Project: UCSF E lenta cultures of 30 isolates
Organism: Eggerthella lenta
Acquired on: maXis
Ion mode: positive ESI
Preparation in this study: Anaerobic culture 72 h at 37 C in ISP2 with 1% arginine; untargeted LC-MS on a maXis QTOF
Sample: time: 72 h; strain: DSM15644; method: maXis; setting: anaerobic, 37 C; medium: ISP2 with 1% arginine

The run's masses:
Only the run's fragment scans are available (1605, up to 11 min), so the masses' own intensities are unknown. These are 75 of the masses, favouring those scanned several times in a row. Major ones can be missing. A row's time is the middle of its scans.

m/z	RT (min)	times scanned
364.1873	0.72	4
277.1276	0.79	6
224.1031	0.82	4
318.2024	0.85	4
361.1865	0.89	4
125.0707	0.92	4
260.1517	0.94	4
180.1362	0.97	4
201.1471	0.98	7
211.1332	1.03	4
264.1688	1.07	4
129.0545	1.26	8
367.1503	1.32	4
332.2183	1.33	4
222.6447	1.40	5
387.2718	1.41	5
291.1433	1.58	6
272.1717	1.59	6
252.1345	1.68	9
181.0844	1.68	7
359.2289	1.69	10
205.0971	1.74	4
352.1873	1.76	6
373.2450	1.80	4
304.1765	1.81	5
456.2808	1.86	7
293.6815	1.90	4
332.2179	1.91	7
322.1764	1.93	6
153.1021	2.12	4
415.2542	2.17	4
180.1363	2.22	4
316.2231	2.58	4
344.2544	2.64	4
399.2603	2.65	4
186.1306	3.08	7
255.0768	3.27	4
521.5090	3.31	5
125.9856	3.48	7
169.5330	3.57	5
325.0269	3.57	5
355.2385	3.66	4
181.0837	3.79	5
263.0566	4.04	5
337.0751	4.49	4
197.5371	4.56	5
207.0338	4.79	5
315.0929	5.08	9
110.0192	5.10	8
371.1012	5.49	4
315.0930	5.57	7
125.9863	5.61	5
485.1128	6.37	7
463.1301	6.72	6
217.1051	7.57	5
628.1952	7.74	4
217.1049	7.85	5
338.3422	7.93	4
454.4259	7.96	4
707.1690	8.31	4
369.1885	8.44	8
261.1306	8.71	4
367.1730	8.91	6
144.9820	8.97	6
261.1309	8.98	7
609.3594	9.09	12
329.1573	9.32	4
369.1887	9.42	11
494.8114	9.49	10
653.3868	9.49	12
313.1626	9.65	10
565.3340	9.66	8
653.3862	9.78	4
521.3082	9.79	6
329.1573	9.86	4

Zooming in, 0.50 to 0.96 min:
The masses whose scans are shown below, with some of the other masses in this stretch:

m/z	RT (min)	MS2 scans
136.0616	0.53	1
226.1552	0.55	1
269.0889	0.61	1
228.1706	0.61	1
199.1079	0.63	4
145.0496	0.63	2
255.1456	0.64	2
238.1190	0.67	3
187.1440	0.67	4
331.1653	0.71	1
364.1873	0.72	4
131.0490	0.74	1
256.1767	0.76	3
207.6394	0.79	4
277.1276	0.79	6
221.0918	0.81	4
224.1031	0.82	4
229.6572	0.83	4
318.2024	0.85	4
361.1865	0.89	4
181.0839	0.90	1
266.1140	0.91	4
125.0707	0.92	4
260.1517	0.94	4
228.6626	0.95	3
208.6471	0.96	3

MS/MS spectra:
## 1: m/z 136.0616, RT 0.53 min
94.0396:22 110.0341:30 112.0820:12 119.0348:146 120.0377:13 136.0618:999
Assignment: Ion formula C5H6N5+; adduct and structure open.
Peak assignments:
- 94.0396 C4H4N3+
- 119.0348 C5H3N4+
- 136.0618 C5H6N5+ (precursor)

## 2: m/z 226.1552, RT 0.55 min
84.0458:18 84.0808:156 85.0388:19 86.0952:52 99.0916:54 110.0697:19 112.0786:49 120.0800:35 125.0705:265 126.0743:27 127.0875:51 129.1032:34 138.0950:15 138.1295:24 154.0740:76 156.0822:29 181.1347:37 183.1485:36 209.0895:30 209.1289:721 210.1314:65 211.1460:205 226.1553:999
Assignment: Likely formula C11H19N3O2 ([M+H]+, ion C11H20N3O2+).
Peak assignments:
- 84.0808 C5H10N+
- 99.0916 C5H11N2+
- 120.0800 C8H10N+
- 125.0705 C6H9N2O+
- 127.0875 C6H11N2O+
- 129.1032 C6H13N2O+
- 154.0740 C7H10N2O2+•
- 181.1347 C10H17N2O+
- 183.1485 C10H19N2O+
- 209.1289 C11H17N2O2+
- 226.1553 C11H20N3O2+ (precursor)
Possible structures for C11H19N3O2 [M+H]+ (probability):
- NCCCCC1NC(=O)C2CCCN2C1=O, p=39%
- other, p=61%

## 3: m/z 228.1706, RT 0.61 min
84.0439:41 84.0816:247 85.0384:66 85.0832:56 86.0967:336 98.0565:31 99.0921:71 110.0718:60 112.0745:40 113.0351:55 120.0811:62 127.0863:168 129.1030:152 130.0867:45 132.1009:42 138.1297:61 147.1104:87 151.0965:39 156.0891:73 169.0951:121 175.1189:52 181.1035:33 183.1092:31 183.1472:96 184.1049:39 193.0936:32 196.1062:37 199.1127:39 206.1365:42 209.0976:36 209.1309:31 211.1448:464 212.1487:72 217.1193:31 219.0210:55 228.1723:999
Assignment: Likely formula C11H21N3O2 ([M+H]+, ion C11H22N3O2+).
Peak assignments:
- 84.0439 C4H6NO+
- 84.0816 C5H10N+
- 86.0967 C5H12N+
- 99.0921 C5H11N2+
- 110.0718 C5H8N3+
- 113.0351 C4H5N2O2+
- 120.0811 C8H10N+
- 127.0863 C6H11N2O+
- 129.1030 C6H13N2O+
- 130.0867 C6H12NO2+
- 211.1448 C11H19N2O2+
- 228.1723 C11H22N3O2+ (precursor)
Possible structures for C11H21N3O2 [M+H]+ (probability):
- CC(C)CC1NC(=O)C(CCCN)NC1=O (in silico), p=6%
- 3-(4-aminobutyl)-6-propan-2-ylpiperazine-2,5-dione, CC(C)C1NC(=O)C(CCCCN)NC1=O (in silico), p=4%
- other, p=90%

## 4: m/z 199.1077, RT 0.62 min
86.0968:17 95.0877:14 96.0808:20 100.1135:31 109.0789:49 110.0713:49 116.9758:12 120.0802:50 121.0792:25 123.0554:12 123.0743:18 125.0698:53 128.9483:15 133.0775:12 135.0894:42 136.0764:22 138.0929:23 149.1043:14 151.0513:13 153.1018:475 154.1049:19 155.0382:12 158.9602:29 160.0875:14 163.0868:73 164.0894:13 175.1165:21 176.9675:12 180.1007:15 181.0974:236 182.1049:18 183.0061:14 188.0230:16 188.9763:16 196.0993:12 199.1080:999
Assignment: Ion formula C9H15N2O3+; adduct and structure open.
Peak assignments:
- 96.0808 C6H10N+
- 120.0802 C8H10N+
- 136.0764 C8H10NO+
- 153.1018 C8H13N2O+
- 163.0868 C9H11N2O+
- 181.0974 C9H13N2O2+
- 199.1080 C9H15N2O3+ (precursor)

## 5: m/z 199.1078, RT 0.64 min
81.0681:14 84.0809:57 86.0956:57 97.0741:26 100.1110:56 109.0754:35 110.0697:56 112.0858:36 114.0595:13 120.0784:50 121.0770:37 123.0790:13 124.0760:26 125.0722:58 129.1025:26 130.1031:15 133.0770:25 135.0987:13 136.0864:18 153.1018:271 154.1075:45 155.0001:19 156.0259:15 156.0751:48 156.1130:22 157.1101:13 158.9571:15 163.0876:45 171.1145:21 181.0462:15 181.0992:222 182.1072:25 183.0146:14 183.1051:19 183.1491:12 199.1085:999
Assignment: Ion formula C9H15N2O3+; adduct and structure open.
Peak assignments:
- 84.0809 C5H10N+
- 86.0956 C5H12N+
- 109.0754 C6H9N2+
- 121.0770 C7H9N2+
- 124.0760 C7H10NO+
- 125.0722 C6H9N2O+
- 129.1025 C6H13N2O+
- 133.0770 C8H9N2+
- 153.1018 C8H13N2O+
- 163.0876 C9H11N2O+
- 199.1085 C9H15N2O3+ (precursor)

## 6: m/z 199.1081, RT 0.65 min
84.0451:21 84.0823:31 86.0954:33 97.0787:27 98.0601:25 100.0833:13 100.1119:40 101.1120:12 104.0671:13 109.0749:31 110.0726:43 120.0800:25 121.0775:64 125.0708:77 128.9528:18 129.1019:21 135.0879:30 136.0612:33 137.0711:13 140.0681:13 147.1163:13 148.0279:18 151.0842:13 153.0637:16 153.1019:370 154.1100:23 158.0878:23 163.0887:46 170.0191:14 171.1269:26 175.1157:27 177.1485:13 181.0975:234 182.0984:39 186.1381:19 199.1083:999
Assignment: Ion formula C9H15N2O3+; adduct and structure open.
Peak assignments:
- 84.0451 C4H6NO+
- 98.0601 C5H8NO+
- 100.1119 C6H14N+
- 120.0800 C8H10N+
- 125.0708 C6H9N2O+
- 129.1019 C6H13N2O+
- 153.1019 C8H13N2O+
- 181.0975 C9H13N2O2+
- 199.1083 C9H15N2O3+ (precursor)

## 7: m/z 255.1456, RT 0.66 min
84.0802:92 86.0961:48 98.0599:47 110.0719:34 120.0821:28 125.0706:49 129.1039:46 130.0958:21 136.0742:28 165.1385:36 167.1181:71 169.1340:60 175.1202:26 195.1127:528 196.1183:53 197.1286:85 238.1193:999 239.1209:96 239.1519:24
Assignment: Tentative composition C11H19N4O3+.
Peak assignments:
- 84.0802 C5H10N+
- 86.0961 C5H12N+
- 98.0599 C5H8NO+
- 125.0706 C6H9N2O+
- 167.1181 C9H15N2O+
- 169.1340 C9H17N2O+
- 195.1127 C10H15N2O2+
- 197.1286 C10H17N2O2+
- 238.1193 C11H16N3O3+

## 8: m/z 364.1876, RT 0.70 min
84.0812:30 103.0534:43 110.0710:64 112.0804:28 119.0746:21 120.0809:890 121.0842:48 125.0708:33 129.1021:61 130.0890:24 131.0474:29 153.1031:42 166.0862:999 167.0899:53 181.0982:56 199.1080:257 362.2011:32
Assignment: Likely formula C18H25N3O5 ([M+H]+, ion C18H26N3O5+).
Peak assignments:
- 110.0710 C5H8N3+
- 120.0809 C8H10N+
- 129.1021 C6H13N2O+
- 153.1031 C8H13N2O+
- 166.0862 C9H12NO2+
- 181.0982 C9H13N2O2+
- 199.1080 C9H15N2O3+

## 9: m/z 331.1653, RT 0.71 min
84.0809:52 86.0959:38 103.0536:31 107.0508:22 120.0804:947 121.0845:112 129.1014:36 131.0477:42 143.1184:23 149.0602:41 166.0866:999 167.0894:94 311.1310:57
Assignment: Ion formula C18H23N2O4+; adduct and structure open.
Peak assignments:
- 84.0809 C5H10N+
- 120.0804 C8H10N+
- 149.0602 C9H9O2+
- 166.0866 C9H12NO2+

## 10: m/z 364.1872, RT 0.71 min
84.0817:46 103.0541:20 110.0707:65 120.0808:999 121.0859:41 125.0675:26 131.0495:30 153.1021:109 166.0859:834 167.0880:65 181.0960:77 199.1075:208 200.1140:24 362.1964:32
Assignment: Likely formula C18H25N3O5 ([M+H]+, ion C18H26N3O5+).
Peak assignments:
- 84.0817 C5H10N+
- 110.0707 C5H8N3+
- 120.0808 C8H10N+
- 153.1021 C8H13N2O+
- 166.0859 C9H12NO2+
- 199.1075 C9H15N2O3+

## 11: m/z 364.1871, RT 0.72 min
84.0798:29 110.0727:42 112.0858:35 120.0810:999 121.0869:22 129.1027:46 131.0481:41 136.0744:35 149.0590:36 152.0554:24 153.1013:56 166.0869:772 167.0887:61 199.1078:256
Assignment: Likely formula C18H25N3O5 ([M+H]+, ion C18H26N3O5+).
Peak assignments:
- 120.0810 C8H10N+
- 129.1027 C6H13N2O+
- 166.0869 C9H12NO2+
- 199.1078 C9H15N2O3+

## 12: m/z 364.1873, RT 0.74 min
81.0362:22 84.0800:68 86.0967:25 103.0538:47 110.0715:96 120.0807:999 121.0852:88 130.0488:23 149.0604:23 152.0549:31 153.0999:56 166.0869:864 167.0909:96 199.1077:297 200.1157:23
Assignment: Likely formula C18H25N3O5 ([M+H]+, ion C18H26N3O5+).
Peak assignments:
- 84.0800 C5H10N+
- 103.0538 C8H7+
- 110.0715 C5H8N3+
- 120.0807 C8H10N+
- 166.0869 C9H12NO2+
- 199.1077 C9H15N2O3+

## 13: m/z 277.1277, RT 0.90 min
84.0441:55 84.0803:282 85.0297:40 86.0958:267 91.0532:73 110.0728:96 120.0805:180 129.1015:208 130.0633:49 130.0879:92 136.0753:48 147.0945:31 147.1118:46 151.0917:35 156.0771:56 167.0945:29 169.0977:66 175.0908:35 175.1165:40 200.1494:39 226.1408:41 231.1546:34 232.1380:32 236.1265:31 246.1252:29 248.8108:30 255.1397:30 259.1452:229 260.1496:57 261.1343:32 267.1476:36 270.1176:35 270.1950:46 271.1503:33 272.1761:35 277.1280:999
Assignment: Ion formula C11H18N4NaO3+; adduct and structure open. This ion alone may not settle the call.
Peak assignments:
- 84.0441 C4H6NO+
- 84.0803 C5H10N+
- 86.0958 C5H12N+
- 120.0805 C8H10N+
- 129.1015 C6H13N2O+
- 130.0633 C7H9NNa+
- 136.0753 C8H10NO+
- 156.0771 C6H10N3O2+
- 167.0945 C9H13NO2+•
- 169.0977 C8H13N2O2+
- 236.1265 C11H16N4O2+•
- 277.1280 C11H18N4NaO3+ (precursor)

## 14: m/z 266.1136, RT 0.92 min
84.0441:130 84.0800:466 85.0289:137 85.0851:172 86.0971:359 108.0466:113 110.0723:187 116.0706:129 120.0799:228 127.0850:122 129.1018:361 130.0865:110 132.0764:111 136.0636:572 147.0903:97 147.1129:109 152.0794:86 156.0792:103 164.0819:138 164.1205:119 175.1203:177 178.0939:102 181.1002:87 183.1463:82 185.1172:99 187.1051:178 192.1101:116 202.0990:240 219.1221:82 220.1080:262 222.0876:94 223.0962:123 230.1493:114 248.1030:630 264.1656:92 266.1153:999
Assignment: Tentative composition C12H16N3O4+.
Peak assignments:
- 84.0441 C4H6NO+
- 84.0800 C5H10N+
- 85.0289 C4H5O2+
- 86.0971 C5H12N+
- 110.0723 C5H8N3+
- 116.0706 C5H10NO2+
- 129.1018 C6H13N2O+
- 130.0865 C6H12NO2+
- 132.0764 C4H10N3O2+
- 136.0636 C7H8N2O+•
- 164.0819 C8H10N3O+
- 164.1205 C11H16O+•
- 202.0990 C11H12N3O+
- 220.1080 C11H14N3O2+
- 222.0876 C10H12N3O3+
- 248.1030 C12H14N3O3+
- 266.1153 C12H16N3O4+ (precursor)
Possible structures for C12H15N3O4 [M+H]+ (probability):
- O=C(O)C(Cc1cnc[nH]1)NCc1ccc(CO)o1, p=18%
- other, p=82%

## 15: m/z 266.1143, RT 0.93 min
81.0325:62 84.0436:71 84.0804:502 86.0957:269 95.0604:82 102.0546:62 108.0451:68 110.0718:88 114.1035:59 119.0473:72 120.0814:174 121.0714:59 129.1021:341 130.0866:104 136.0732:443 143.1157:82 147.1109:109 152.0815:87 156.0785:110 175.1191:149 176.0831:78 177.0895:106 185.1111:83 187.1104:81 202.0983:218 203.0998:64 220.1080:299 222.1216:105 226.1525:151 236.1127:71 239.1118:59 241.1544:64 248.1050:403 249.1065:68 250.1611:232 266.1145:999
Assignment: Tentative composition C12H16N3O4+.
Peak assignments:
- 81.0325 C3H3N3+•
- 84.0436 C4H6NO+
- 84.0804 C5H10N+
- 86.0957 C5H12N+
- 95.0604 C5H7N2+
- 102.0546 C4H8NO2+
- 108.0451 C6H6NO+
- 110.0718 C5H8N3+
- 114.1035 C5H12N3+
- 119.0473 C6H5N3+•
- 120.0814 C8H10N+
- 129.1021 C6H13N2O+
- 130.0866 C6H12NO2+
- 152.0815 C7H10N3O+
- 177.0895 C9H11N3O+•
- 187.1104 C11H13N3+•
- 202.0983 C11H12N3O+
- 220.1080 C11H14N3O2+
- 248.1050 C12H14N3O3+
- 266.1145 C12H16N3O4+ (precursor)

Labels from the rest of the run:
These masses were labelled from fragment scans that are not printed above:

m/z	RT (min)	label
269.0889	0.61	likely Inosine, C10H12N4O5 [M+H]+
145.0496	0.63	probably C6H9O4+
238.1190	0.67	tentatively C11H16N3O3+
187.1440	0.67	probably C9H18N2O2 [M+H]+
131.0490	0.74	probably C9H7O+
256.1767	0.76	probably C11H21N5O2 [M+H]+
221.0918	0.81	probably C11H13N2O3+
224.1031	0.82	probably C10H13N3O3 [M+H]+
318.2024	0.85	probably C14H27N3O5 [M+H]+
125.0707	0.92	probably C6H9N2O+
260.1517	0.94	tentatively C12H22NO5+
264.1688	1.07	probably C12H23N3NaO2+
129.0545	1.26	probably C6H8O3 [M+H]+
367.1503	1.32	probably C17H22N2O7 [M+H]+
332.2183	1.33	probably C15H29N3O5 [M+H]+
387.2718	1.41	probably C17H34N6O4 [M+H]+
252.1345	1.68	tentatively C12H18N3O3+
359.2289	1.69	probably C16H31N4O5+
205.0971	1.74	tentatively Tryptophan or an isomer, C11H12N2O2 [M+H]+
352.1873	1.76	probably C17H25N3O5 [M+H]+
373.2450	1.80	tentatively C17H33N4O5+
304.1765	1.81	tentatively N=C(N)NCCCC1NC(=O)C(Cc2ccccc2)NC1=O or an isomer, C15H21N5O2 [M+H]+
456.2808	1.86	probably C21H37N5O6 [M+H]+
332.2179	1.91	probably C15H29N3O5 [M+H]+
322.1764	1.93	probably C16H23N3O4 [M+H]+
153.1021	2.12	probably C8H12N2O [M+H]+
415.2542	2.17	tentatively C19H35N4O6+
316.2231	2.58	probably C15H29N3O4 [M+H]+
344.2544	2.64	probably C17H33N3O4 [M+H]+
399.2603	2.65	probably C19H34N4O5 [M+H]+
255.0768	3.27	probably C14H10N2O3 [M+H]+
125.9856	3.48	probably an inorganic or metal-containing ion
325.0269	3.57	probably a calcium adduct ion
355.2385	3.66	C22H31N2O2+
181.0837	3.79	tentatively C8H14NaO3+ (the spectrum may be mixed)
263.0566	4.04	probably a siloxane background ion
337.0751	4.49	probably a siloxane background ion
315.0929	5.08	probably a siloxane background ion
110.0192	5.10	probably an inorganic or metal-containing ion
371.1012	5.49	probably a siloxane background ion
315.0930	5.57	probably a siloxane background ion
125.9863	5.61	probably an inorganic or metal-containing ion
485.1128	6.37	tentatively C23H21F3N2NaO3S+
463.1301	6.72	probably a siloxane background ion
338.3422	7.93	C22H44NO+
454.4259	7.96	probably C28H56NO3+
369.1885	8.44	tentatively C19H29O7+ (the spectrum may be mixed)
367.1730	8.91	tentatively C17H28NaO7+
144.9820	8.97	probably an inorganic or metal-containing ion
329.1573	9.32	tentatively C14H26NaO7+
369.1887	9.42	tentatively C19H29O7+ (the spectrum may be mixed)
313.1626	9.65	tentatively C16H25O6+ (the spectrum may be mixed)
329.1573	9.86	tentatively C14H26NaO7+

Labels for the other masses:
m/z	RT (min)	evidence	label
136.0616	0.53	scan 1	C5H6N5+
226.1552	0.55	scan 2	probably C11H19N3O2 [M+H]+
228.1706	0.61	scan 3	probably C11H21N3O2 [M+H]+
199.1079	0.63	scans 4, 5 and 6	C9H15N2O3+
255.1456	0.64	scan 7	tentatively C11H19N4O3+
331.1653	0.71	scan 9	C18H23N2O4+
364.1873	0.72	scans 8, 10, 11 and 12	probably C18H25N3O5 [M+H]+
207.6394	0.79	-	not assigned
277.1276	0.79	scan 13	probably C11H18N4NaO3+
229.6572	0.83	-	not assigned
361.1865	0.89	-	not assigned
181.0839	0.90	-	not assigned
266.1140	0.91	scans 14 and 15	tentatively C12H16N3O4+
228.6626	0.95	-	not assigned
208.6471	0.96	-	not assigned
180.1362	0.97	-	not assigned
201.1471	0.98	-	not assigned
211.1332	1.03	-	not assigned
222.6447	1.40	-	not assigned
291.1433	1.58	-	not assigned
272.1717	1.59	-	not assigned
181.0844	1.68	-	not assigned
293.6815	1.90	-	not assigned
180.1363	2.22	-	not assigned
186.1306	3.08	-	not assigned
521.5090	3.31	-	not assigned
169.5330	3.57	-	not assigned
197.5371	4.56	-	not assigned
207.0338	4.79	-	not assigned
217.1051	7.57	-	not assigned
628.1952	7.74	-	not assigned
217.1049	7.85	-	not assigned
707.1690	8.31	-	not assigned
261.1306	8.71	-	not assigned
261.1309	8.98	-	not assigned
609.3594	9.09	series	likely a PEG-type polymer or detergent, in a series 44.026 Da apart in neutral mass
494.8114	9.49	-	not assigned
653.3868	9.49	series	likely a PEG-type polymer or detergent, in a series 44.026 Da apart in neutral mass
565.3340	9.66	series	likely a PEG-type polymer or detergent, in a series 44.026 Da apart in neutral mass
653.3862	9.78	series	likely a PEG-type polymer or detergent, in a series 44.026 Da apart in neutral mass
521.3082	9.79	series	likely a PEG-type polymer or detergent, in a series 44.026 Da apart in neutral mass